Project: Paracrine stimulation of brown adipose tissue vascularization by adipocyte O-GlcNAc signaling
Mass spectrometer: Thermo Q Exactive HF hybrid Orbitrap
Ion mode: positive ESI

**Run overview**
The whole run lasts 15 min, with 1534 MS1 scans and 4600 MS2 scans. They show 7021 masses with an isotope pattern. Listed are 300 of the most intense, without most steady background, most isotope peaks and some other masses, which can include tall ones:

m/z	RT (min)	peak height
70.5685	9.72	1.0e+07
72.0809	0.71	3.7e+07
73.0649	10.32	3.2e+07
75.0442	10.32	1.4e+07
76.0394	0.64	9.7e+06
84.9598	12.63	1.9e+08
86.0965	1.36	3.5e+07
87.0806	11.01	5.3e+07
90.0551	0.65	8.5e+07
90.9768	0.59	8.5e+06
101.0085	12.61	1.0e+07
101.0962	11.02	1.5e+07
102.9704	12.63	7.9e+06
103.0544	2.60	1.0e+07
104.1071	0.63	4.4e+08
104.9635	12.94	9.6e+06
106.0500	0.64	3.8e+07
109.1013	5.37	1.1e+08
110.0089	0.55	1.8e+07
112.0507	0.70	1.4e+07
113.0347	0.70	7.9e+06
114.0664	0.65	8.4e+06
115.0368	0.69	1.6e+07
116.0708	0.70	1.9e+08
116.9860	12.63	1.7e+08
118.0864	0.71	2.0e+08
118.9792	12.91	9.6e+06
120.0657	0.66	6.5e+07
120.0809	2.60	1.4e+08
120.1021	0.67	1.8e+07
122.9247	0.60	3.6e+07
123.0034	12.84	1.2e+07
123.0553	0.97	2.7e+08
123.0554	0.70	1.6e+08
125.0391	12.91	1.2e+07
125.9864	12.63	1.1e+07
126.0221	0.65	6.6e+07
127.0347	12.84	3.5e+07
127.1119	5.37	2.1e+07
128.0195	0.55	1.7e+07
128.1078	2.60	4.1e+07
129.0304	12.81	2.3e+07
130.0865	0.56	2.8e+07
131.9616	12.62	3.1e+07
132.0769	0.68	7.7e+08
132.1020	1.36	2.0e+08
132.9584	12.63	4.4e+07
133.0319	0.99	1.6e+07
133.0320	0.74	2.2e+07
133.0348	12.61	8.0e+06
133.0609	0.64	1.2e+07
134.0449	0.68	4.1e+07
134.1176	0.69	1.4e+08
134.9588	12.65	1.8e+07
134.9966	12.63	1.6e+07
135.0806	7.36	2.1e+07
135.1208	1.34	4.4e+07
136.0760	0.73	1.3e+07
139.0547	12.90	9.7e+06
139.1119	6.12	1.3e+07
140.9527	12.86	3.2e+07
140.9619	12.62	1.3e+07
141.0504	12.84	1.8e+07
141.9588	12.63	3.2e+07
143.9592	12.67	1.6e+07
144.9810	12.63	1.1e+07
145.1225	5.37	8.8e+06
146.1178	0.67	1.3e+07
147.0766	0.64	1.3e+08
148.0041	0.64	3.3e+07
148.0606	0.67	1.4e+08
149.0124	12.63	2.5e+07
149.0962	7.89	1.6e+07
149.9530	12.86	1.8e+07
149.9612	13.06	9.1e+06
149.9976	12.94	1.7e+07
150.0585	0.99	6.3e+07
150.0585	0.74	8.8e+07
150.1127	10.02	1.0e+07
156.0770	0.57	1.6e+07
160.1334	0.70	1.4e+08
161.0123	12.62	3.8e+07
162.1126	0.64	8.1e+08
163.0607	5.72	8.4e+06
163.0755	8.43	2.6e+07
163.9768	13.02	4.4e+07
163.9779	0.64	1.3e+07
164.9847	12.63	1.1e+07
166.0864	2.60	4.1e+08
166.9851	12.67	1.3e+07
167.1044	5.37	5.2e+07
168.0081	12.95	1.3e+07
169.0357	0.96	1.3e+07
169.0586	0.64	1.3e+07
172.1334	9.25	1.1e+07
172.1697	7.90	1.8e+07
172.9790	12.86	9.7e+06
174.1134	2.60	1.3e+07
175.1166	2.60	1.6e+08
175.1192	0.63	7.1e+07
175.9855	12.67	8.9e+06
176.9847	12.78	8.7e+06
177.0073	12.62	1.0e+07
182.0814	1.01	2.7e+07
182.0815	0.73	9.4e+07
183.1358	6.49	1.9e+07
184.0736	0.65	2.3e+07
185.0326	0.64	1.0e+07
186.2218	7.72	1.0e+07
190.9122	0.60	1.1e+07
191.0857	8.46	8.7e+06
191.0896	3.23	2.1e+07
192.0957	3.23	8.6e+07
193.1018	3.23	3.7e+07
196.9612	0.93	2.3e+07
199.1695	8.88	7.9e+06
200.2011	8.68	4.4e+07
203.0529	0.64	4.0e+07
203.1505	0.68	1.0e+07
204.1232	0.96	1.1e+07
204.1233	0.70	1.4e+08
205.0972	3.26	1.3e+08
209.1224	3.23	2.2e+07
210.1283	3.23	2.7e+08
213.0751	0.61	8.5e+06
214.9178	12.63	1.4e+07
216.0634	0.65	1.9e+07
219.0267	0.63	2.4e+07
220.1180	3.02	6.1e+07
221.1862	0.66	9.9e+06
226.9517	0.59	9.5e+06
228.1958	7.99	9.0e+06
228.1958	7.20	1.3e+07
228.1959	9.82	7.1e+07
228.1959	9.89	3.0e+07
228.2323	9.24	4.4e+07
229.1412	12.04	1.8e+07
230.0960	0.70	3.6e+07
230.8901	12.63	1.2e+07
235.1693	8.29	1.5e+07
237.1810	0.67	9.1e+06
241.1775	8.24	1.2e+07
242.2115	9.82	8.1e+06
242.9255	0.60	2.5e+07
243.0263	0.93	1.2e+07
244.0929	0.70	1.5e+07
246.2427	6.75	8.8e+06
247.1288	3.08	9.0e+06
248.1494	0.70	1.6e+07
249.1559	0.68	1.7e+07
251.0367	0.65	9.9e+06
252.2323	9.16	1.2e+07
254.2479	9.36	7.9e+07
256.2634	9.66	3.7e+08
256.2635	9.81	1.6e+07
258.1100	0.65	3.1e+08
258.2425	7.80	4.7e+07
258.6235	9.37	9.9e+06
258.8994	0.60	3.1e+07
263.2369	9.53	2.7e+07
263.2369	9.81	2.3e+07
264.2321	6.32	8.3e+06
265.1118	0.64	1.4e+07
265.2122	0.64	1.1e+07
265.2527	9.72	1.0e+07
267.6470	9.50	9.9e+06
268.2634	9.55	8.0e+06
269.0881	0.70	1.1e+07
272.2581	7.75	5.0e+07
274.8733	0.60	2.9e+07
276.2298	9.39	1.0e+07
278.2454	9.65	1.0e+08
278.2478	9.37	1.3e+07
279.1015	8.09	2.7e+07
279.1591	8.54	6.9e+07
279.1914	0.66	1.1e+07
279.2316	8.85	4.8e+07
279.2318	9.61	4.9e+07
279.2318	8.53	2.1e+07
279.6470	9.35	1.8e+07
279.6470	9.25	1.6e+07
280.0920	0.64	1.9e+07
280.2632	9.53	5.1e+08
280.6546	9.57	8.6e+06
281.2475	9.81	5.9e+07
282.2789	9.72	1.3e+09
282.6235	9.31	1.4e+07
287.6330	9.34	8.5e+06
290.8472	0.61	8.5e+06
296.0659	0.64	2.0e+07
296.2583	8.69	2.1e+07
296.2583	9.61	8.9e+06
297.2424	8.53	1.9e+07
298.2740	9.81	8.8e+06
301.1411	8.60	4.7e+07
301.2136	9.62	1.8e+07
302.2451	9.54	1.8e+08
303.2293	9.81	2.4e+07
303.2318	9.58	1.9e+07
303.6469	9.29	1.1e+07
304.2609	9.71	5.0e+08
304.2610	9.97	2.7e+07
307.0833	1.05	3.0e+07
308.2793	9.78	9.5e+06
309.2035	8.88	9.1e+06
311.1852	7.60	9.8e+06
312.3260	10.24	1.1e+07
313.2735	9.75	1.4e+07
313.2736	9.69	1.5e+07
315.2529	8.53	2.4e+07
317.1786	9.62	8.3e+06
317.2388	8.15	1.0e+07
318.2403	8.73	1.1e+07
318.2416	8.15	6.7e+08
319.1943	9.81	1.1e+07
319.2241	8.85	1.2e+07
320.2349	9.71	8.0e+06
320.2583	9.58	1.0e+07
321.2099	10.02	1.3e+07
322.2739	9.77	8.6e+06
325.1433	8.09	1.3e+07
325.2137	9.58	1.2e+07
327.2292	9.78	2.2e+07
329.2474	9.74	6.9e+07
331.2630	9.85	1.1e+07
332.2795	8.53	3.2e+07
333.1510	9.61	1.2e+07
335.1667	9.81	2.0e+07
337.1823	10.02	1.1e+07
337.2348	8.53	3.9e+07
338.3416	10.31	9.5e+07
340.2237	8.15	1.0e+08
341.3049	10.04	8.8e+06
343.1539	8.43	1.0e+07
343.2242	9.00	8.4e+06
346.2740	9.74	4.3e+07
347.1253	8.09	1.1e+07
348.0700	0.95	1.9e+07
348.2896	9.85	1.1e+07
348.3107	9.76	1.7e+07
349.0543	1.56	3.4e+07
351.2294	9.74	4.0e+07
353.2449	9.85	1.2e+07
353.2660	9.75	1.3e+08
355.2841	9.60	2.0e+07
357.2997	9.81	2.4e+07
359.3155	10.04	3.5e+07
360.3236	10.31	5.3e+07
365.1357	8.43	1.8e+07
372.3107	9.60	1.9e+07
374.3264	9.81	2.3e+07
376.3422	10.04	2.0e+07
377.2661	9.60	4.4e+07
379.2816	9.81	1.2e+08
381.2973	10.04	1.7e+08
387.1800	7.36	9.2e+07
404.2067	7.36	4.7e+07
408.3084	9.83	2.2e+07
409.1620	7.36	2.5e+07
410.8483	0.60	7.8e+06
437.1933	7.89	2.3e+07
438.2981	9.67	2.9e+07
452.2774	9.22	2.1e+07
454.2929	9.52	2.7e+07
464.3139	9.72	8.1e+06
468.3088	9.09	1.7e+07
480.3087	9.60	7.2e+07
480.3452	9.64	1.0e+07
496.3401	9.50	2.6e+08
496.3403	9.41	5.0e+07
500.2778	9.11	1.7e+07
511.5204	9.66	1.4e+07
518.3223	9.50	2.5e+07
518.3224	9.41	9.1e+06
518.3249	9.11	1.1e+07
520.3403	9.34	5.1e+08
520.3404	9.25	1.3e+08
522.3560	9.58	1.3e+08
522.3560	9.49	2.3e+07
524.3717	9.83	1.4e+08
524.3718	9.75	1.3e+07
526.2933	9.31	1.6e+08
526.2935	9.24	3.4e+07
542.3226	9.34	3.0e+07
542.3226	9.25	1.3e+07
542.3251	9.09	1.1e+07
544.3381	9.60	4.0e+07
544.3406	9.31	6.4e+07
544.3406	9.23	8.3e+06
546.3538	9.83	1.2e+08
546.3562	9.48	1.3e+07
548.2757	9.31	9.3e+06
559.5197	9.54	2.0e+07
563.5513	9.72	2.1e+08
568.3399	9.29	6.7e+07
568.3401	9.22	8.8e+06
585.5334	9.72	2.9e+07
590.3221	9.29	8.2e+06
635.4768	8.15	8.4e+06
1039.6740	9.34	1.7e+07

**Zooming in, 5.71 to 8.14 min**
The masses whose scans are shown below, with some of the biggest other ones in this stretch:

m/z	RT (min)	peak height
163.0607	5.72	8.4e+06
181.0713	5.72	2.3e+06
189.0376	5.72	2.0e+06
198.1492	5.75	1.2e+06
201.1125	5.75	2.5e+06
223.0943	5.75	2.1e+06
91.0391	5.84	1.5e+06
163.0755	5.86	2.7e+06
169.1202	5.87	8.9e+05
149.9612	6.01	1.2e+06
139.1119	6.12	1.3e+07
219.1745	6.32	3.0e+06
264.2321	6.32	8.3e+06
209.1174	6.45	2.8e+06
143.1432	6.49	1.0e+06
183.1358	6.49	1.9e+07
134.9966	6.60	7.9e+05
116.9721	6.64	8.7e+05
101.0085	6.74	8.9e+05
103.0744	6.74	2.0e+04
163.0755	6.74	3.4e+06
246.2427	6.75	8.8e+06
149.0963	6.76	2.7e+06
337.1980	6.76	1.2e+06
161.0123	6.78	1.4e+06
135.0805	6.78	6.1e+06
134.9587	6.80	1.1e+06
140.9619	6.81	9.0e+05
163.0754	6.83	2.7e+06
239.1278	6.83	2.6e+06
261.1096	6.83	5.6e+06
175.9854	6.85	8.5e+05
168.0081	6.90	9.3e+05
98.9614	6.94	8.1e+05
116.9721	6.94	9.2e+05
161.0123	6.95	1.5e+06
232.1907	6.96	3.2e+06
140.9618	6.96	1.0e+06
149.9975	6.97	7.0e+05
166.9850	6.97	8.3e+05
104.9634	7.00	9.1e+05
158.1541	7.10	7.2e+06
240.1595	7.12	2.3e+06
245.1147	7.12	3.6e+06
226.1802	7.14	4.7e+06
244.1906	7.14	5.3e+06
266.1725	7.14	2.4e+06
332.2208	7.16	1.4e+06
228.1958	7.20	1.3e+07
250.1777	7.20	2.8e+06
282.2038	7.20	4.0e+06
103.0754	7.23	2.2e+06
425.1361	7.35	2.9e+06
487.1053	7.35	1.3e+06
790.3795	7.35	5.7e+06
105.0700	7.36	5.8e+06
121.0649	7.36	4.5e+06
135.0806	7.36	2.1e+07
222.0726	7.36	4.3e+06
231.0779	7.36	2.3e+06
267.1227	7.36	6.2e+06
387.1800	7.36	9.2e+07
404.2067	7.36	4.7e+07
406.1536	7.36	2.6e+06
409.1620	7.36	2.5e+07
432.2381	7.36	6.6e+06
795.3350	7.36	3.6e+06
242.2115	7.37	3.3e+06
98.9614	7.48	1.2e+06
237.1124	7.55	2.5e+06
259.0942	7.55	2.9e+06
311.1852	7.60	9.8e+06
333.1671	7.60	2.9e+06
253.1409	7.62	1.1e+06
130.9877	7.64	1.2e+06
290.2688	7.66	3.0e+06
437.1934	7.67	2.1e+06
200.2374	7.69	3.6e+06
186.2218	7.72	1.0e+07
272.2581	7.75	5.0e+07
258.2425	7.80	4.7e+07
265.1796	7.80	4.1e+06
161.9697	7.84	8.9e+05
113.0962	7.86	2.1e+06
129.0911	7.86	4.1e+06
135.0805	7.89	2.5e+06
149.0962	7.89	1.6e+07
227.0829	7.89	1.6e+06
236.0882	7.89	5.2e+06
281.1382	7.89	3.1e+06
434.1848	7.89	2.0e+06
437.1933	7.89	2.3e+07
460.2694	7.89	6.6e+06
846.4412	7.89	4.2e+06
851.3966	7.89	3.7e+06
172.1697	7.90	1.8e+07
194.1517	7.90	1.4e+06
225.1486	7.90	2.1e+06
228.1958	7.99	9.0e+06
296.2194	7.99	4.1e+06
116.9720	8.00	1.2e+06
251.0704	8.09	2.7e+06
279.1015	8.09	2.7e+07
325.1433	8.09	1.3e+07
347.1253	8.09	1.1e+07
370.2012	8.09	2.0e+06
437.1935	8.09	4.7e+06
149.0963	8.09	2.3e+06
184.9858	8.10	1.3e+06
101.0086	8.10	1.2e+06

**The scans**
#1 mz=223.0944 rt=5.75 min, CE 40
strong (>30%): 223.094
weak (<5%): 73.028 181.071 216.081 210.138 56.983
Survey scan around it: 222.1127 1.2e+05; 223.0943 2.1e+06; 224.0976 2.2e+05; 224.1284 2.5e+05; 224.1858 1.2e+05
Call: Ion formula C10H16NaO4+; adduct and structure open. Another ion of the same compound would help confirm this.

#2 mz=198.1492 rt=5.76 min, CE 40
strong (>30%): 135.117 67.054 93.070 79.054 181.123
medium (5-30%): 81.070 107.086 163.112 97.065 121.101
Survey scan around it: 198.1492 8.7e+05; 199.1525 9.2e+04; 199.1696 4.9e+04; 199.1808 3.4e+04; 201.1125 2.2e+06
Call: Best ion formula, uncertain: C11H20NO2+. The call may need more than this one scan. Estimated probability 0.84.
Assigned peaks: 67.054: C5H7+; 79.054: C6H7+; 81.070: C6H9+; 93.070: C7H9+; 97.065: C6H9O+; 107.086: C8H11+; 121.101: C9H13+; 135.117: C10H15+; 163.112: C11H15O+; 181.123: C11H17O2+

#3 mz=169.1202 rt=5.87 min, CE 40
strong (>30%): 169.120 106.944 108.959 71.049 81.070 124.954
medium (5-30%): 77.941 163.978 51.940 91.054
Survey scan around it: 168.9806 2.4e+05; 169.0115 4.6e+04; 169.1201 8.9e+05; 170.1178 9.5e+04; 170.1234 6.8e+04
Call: No confident formula. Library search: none.

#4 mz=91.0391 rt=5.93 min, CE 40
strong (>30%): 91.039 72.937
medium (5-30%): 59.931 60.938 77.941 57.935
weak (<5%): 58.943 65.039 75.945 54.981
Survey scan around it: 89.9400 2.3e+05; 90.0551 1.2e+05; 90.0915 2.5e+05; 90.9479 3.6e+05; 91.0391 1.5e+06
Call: Likely formula C3H6O3 ([M+H]+, ion C3H7O3+).

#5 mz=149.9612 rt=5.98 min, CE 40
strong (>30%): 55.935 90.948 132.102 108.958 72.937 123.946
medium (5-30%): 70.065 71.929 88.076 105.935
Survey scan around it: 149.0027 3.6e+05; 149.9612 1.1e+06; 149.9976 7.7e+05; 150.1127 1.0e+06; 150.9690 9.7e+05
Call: Reads as inorganic or metal-containing ion. Estimated probability 0.80. The spectrum may be mixed.

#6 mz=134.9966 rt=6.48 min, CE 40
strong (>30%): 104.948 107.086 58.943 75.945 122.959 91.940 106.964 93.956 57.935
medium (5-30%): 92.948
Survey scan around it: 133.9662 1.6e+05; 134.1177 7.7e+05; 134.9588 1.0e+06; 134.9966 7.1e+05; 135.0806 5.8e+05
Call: Reads as inorganic or metal-containing ion. Estimated probability 0.80. The spectrum may be mixed.

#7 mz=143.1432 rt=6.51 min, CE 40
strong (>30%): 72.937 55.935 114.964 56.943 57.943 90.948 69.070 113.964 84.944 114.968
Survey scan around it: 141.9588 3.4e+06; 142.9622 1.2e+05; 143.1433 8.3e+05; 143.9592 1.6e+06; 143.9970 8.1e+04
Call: Best ion formula, uncertain: C9H19O+. The call may need more than this one scan. Much of the strong signal is not assigned to this ion.

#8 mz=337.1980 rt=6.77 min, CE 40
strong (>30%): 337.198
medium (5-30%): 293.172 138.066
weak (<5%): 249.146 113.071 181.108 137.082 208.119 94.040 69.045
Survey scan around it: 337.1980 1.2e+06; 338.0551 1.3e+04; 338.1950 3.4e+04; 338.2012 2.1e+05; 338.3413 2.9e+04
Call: [M+H]+ of C15H24N6O3, probably C1CN(c2nc(N3CCOCC3)nc(N3CCOCC3)n2)CCO1. Estimated probability 0.73. Class: Triazines.
Structure candidates for C15H24N6O3 [M+H]+, most likely first: C1CN(c2nc(N3CCOCC3)nc(N3CCOCC3)n2)CCO1, p=0.73; 4-(3,5-dimorpholin-4-yl-1,2,4-triazin-6-yl)morpholine, C1CN(c2nnc(N3CCOCC3)c(N3CCOCC3)n2)CCO1, p=0.04; none of these, p=0.23
Assigned peaks: 113.071: C5H9N2O+; 137.082: C6H9N4+; 138.066: C6H8N3O+; 181.108: C8H13N4O+; 208.119: C9H14N5O+; 249.146: C11H17N6O+; 293.172: C13H21N6O2+; 337.198: C15H25N6O3+ (precursor)

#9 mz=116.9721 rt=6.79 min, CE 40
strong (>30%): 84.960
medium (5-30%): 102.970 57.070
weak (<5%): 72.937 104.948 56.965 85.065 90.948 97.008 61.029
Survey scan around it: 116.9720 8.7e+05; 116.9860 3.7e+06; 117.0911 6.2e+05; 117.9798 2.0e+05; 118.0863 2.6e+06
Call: Reads as inorganic or metal-containing ion. Estimated probability 0.80. The spectrum may be mixed.

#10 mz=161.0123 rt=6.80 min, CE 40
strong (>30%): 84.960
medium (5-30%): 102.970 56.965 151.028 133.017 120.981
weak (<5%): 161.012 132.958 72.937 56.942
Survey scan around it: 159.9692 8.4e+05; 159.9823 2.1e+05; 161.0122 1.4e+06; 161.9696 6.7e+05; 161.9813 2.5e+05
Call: Probably not a sample metabolite as such: calcium adduct ion, CaC4H9O4+. Estimated probability 0.79.

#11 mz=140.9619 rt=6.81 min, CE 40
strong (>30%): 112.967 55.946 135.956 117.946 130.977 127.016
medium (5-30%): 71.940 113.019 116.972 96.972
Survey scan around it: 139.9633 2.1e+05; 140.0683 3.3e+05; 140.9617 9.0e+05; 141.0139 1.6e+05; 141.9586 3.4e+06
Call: Reads as inorganic or metal-containing ion. Estimated probability 0.80.

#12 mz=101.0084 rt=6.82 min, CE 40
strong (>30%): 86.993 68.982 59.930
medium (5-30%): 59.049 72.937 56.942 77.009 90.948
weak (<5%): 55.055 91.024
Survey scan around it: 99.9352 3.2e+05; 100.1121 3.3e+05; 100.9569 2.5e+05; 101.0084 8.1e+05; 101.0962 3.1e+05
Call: Probably not a sample metabolite as such: magnesium adduct ion, MgC2H5O3+. Estimated probability 0.97.

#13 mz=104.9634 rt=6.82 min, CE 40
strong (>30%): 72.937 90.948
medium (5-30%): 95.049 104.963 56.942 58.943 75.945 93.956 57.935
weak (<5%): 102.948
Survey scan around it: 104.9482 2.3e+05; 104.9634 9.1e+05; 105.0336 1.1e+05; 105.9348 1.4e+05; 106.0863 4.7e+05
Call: Reads as inorganic or metal-containing ion. Estimated probability 0.80.

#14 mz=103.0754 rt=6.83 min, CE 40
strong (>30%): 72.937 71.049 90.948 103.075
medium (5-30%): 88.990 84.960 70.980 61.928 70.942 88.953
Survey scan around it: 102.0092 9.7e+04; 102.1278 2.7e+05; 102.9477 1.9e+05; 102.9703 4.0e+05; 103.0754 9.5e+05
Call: Likely formula C5H10O2 ([M+H]+, ion C5H11O2+). Much of the strong signal is not assigned to this ion.

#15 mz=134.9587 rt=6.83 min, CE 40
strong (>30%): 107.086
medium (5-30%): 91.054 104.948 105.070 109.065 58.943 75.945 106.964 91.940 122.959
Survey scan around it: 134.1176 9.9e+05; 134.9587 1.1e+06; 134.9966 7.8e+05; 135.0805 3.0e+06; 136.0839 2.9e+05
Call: Reads as inorganic or metal-containing ion. This scan alone may not settle the call. Estimated probability 0.78. The spectrum may be mixed.

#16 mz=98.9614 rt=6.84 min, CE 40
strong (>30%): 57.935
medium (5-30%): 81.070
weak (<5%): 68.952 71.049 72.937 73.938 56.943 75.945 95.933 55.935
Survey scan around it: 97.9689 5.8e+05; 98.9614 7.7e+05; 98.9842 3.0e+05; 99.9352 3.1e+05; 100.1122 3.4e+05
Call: Reads as inorganic or metal-containing ion. Estimated probability 0.80.

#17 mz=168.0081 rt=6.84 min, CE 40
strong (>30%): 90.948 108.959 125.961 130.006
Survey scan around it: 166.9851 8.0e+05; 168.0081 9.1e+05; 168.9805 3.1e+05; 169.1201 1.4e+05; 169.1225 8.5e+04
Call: Reads as inorganic or metal-containing ion. Estimated probability 0.80.

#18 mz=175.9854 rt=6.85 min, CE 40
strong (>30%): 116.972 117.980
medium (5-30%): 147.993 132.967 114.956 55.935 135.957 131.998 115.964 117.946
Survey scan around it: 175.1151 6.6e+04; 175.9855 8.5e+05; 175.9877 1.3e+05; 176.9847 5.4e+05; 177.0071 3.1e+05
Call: Reads as inorganic or metal-containing ion. Estimated probability 0.80.

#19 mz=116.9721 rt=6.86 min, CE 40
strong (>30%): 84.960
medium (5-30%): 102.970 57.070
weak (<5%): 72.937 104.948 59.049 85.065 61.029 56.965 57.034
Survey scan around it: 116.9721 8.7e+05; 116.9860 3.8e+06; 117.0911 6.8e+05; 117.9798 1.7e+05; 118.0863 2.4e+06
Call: Reads as inorganic or metal-containing ion. Estimated probability 0.80. The spectrum may be mixed.

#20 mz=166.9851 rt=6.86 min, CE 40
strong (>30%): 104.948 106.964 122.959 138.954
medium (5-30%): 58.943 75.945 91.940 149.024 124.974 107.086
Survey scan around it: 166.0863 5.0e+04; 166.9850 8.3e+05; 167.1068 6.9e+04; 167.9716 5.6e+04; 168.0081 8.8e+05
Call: Reads as inorganic or metal-containing ion. Estimated probability 0.80.

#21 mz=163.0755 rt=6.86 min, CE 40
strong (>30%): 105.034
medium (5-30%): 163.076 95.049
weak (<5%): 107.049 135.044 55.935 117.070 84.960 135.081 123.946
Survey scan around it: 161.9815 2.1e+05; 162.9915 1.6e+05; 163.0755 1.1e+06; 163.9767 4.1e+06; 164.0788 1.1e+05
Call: Ion formula C10H11O2+; adduct and structure open. This scan alone may not settle the call. Estimated probability 0.98.
Assigned peaks: 95.049: C6H7O+; 105.034: C7H5O+; 107.049: C7H7O+; 163.076: C10H11O2+ (precursor)

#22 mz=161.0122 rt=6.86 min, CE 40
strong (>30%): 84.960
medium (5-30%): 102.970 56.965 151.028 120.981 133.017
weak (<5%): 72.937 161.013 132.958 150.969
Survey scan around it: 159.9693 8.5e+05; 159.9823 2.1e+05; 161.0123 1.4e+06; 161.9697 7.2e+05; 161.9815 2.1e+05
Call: Probably not a sample metabolite as such: calcium adduct ion, CaC4H9O4+. Estimated probability 0.79.

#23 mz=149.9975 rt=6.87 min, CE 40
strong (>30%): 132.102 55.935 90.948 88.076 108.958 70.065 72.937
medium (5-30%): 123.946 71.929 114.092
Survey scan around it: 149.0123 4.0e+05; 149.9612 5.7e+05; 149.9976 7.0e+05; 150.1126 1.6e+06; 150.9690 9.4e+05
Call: Reads as inorganic or metal-containing ion. Estimated probability 0.80. The spectrum may be mixed.

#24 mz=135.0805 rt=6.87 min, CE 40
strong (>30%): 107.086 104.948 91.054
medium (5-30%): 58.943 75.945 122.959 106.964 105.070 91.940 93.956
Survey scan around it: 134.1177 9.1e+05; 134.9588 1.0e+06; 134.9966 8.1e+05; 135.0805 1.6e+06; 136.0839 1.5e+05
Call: Ion formula C9H11O+; adduct and structure open. Much of the strong signal is not assigned to this ion. The spectrum may be mixed.

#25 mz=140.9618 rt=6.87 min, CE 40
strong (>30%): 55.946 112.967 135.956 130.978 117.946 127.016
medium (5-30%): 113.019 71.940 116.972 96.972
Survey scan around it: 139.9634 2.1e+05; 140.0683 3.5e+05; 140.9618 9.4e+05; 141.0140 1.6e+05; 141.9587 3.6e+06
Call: Reads as inorganic or metal-containing ion. Estimated probability 0.80.

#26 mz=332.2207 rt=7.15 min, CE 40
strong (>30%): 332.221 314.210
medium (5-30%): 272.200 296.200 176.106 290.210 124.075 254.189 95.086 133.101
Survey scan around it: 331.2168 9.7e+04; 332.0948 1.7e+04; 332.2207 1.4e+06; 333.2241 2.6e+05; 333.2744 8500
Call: Best ion formula, uncertain: C20H30NO3+. Estimated probability 0.61.
Assigned peaks: 95.086: C7H11+; 124.075: C7H10NO+; 133.101: C10H13+; 176.106: C11H14NO+; 314.210: C20H28NO2+; 332.221: C20H30NO3+ (precursor)

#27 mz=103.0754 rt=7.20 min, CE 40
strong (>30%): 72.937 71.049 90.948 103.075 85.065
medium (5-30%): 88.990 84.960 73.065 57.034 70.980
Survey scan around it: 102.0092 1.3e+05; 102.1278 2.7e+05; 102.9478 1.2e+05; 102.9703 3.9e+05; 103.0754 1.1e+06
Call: Ion formula C5H11O2+; adduct and structure open. Much of the strong signal is not assigned to this ion.

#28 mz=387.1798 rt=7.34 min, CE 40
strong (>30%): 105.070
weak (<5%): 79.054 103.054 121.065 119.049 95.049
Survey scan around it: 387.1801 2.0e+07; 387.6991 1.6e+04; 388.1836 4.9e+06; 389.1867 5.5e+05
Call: Best ion formula, uncertain: C22H27O6+. Estimated probability 0.86.
Assigned peaks: 105.070: C8H9+

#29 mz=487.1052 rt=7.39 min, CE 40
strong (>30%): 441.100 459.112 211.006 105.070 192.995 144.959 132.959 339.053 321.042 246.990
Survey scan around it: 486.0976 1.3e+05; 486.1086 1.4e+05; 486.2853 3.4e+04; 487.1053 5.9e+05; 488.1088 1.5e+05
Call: Neutral losses: CO to 459.112, CH2O2 to 441.100. Formula candidates: C16H27N2O11S2+, score 0.41. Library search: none.

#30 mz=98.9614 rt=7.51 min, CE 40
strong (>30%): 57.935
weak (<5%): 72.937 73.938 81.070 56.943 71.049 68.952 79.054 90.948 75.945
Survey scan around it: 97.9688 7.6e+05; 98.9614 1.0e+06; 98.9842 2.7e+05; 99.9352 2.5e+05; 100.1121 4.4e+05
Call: Reads as inorganic or metal-containing ion. Estimated probability 0.80.

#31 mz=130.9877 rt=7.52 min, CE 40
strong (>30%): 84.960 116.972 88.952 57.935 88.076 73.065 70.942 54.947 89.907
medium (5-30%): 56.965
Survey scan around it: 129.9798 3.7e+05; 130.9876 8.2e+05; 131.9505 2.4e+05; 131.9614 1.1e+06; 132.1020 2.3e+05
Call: Reads as inorganic or metal-containing ion. Estimated probability 0.80.

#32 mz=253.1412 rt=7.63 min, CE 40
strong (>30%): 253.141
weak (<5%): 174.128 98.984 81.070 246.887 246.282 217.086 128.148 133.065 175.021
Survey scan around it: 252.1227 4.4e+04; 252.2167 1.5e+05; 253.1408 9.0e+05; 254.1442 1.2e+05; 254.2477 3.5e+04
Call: Best ion formula, uncertain: C12H22NaO4+. The call may need more than this one scan.

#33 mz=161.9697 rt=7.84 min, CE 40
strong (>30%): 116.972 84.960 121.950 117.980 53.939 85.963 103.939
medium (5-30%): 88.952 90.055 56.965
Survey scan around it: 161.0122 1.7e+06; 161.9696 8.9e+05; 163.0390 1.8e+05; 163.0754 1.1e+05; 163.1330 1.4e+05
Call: Reads as inorganic or metal-containing ion. Estimated probability 0.80.

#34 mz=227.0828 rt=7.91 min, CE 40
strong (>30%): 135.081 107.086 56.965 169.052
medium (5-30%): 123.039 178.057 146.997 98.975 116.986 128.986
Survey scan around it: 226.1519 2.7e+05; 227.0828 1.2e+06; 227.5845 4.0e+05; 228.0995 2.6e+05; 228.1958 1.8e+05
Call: No confident formula. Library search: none.

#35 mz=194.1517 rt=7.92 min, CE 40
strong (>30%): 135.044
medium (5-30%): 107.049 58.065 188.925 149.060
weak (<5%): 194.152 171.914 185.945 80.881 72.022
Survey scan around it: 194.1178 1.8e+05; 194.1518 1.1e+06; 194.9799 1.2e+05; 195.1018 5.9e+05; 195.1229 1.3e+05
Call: Ion formula C10H21NNaO+; adduct and structure open. Another ion of the same compound would help confirm this. Much of the strong signal is not assigned to this ion.

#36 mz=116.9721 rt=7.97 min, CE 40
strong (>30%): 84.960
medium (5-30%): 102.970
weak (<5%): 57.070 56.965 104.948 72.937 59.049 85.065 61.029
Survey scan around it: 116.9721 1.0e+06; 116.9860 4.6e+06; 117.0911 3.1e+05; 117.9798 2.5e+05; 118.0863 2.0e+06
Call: Reads as inorganic or metal-containing ion. Estimated probability 0.80. The spectrum may be mixed.

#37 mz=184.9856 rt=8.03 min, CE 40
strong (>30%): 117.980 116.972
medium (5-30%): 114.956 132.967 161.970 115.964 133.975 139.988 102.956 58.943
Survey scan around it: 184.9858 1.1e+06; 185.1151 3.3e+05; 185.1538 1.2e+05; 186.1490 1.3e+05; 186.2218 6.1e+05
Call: Reads as inorganic or metal-containing ion. Estimated probability 0.80.

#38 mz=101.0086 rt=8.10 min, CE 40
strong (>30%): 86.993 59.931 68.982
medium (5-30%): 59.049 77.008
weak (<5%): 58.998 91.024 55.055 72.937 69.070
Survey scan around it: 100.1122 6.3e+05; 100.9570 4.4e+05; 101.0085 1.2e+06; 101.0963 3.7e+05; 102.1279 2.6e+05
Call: Probably not a sample metabolite as such: magnesium adduct ion, MgC2H5O3+. Estimated probability 0.97.

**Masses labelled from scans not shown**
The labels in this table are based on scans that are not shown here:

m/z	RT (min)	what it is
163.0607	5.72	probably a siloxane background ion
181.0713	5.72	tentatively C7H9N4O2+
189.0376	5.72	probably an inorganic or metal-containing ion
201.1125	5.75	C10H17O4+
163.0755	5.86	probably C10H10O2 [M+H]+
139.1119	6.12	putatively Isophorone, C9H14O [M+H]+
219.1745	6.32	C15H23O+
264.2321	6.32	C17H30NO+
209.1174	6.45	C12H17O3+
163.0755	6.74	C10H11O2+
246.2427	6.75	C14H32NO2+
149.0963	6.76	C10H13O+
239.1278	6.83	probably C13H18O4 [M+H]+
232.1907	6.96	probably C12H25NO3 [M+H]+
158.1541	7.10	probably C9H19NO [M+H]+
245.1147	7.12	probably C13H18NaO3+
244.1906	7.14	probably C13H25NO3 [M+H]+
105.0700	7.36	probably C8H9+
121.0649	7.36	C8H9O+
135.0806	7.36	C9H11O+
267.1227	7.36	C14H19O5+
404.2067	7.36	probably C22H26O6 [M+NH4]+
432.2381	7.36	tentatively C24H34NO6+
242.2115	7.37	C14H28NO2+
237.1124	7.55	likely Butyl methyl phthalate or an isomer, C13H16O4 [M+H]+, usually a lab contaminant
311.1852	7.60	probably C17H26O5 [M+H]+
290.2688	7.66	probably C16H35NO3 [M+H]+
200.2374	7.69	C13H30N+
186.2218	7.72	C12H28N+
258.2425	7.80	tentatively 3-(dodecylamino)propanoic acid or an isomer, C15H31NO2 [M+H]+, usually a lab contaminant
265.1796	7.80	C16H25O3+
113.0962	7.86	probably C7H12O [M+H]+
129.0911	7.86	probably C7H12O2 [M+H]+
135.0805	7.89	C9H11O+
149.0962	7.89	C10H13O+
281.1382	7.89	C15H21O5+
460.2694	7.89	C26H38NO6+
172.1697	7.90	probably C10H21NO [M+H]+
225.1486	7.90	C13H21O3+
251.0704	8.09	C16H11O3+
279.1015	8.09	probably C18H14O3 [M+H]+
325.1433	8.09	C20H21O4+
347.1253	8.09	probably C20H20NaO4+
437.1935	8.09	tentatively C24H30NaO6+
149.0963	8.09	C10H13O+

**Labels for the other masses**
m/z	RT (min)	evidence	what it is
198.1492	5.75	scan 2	tentatively C11H20NO2+
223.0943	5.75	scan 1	probably C10H16NaO4+
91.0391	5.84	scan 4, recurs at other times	probably C3H6O3 [M+H]+ (perhaps background, or a peak's tail)
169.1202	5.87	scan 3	no label
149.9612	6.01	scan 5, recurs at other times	probably an inorganic or metal-containing ion (perhaps background, or a peak's tail)
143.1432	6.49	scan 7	tentatively C9H19O+ (the spectrum may be mixed)
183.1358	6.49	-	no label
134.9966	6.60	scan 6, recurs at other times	probably an inorganic or metal-containing ion (perhaps background, or a peak's tail)
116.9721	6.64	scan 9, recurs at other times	probably an inorganic or metal-containing ion (perhaps background, or a peak's tail)
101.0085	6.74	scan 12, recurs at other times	probably a magnesium adduct ion (perhaps background, or a peak's tail)
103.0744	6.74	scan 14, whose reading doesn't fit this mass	no label
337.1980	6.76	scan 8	likely C1CN(c2nc(N3CCOCC3)nc(N3CCOCC3)n2)CCO1, C15H24N6O3 [M+H]+, usually a lab contaminant
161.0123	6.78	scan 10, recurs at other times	probably a calcium adduct ion (perhaps background, or a peak's tail)
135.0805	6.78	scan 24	probably C9H11O+ (the spectrum may be mixed)
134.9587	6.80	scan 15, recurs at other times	probably an inorganic or metal-containing ion (perhaps background, or a peak's tail)
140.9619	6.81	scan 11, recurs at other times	probably an inorganic or metal-containing ion (perhaps background, or a peak's tail)
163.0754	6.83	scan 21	probably C10H11O2+
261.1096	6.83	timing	probably [M+Na]+ of the molecule that gives 239.1278 (C13H18O4)
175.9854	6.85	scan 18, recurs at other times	probably an inorganic or metal-containing ion (perhaps background, or a peak's tail)
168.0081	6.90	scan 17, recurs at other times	probably an inorganic or metal-containing ion (perhaps background, or a peak's tail)
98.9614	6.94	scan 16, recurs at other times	probably an inorganic or metal-containing ion (perhaps background, or a peak's tail)
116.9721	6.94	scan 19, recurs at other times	probably an inorganic or metal-containing ion (perhaps background, or a peak's tail)
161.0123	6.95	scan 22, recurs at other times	probably a calcium adduct ion (perhaps background, or a peak's tail)
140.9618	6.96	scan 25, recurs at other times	probably an inorganic or metal-containing ion (perhaps background, or a peak's tail)
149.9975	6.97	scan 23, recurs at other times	probably an inorganic or metal-containing ion (perhaps background, or a peak's tail)
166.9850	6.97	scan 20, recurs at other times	probably an inorganic or metal-containing ion (perhaps background, or a peak's tail)
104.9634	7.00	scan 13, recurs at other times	probably an inorganic or metal-containing ion (perhaps background, or a peak's tail)
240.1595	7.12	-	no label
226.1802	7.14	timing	probably [M+H-H2O]+ of the molecule that gives 244.1906 (C13H25NO3)
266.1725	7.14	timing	probably [M+Na]+ of the molecule that gives 244.1906 (C13H25NO3)
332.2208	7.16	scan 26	tentatively C20H30NO3+
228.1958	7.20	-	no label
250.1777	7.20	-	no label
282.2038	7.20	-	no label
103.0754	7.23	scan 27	probably C5H11O2+ (the spectrum may be mixed)
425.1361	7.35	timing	probably [M+K]+ of the molecule that gives 404.2067 (C22H26O6)
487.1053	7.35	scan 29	no label
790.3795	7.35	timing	probably [2M+NH4]+ of the molecule that gives 404.2067 (C22H26O6)
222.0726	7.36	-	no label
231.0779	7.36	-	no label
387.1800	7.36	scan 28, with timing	probably [M+H]+ of the molecule that gives 404.2067 (C22H26O6)
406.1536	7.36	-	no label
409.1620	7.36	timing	probably [M+Na]+ of the molecule that gives 404.2067 (C22H26O6)
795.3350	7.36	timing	probably [2M+Na]+ of the molecule that gives 404.2067 (C22H26O6)
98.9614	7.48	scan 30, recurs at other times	probably an inorganic or metal-containing ion (perhaps background, or a peak's tail)
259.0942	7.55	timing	probably [M+Na]+ of the molecule that gives 237.1124 (likely Butyl methyl phthalate or an isomer), usually a lab contaminant
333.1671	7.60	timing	probably [M+Na]+ of the molecule that gives 311.1852 (C17H26O5)
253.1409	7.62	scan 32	tentatively C12H22NaO4+
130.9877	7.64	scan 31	probably an inorganic or metal-containing ion
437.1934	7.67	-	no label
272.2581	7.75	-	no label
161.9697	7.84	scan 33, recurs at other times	probably an inorganic or metal-containing ion (perhaps background, or a peak's tail)
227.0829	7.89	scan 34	no label
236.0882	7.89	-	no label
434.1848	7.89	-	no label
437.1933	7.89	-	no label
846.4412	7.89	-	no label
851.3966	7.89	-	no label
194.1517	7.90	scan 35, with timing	probably [M+Na]+ of the molecule that gives 172.1697 (C10H21NO)
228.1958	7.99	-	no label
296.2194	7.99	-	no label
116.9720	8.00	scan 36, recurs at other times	probably an inorganic or metal-containing ion (perhaps background, or a peak's tail)
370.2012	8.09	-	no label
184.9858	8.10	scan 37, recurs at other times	probably an inorganic or metal-containing ion (perhaps background, or a peak's tail)
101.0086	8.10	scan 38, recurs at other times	probably a magnesium adduct ion (perhaps background, or a peak's tail)

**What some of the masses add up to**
- At 6.83 min, 2 masses probably come from one molecule, C13H18O4: 239.1278 [M+H]+ and 261.1096 [M+Na]+.
- At 7.14 min, 3 masses probably come from one molecule, C13H25NO3: 244.1906 [M+H]+, 266.1725 [M+Na]+ and 226.1802 [M+H-H2O]+.
- At 7.36 min, 6 masses probably come from one molecule, C22H26O6: 404.2067 [M+NH4]+, 387.1800 [M+H]+, 409.1620 [M+Na]+, 425.1361 [M+K]+, 795.3350 [2M+Na]+ and 790.3795 [2M+NH4]+.
- At 7.55 min, 2 masses probably come from one molecule, likely Butyl methyl phthalate or an isomer (C13H16O4), usually a lab contaminant: 237.1124 [M+H]+ and 259.0942 [M+Na]+.
- At 7.60 min, 2 masses probably come from one molecule, C17H26O5: 311.1852 [M+H]+ and 333.1671 [M+Na]+.
- At 7.90 min, 2 masses probably come from one molecule, C10H21NO: 172.1697 [M+H]+ and 194.1517 [M+Na]+.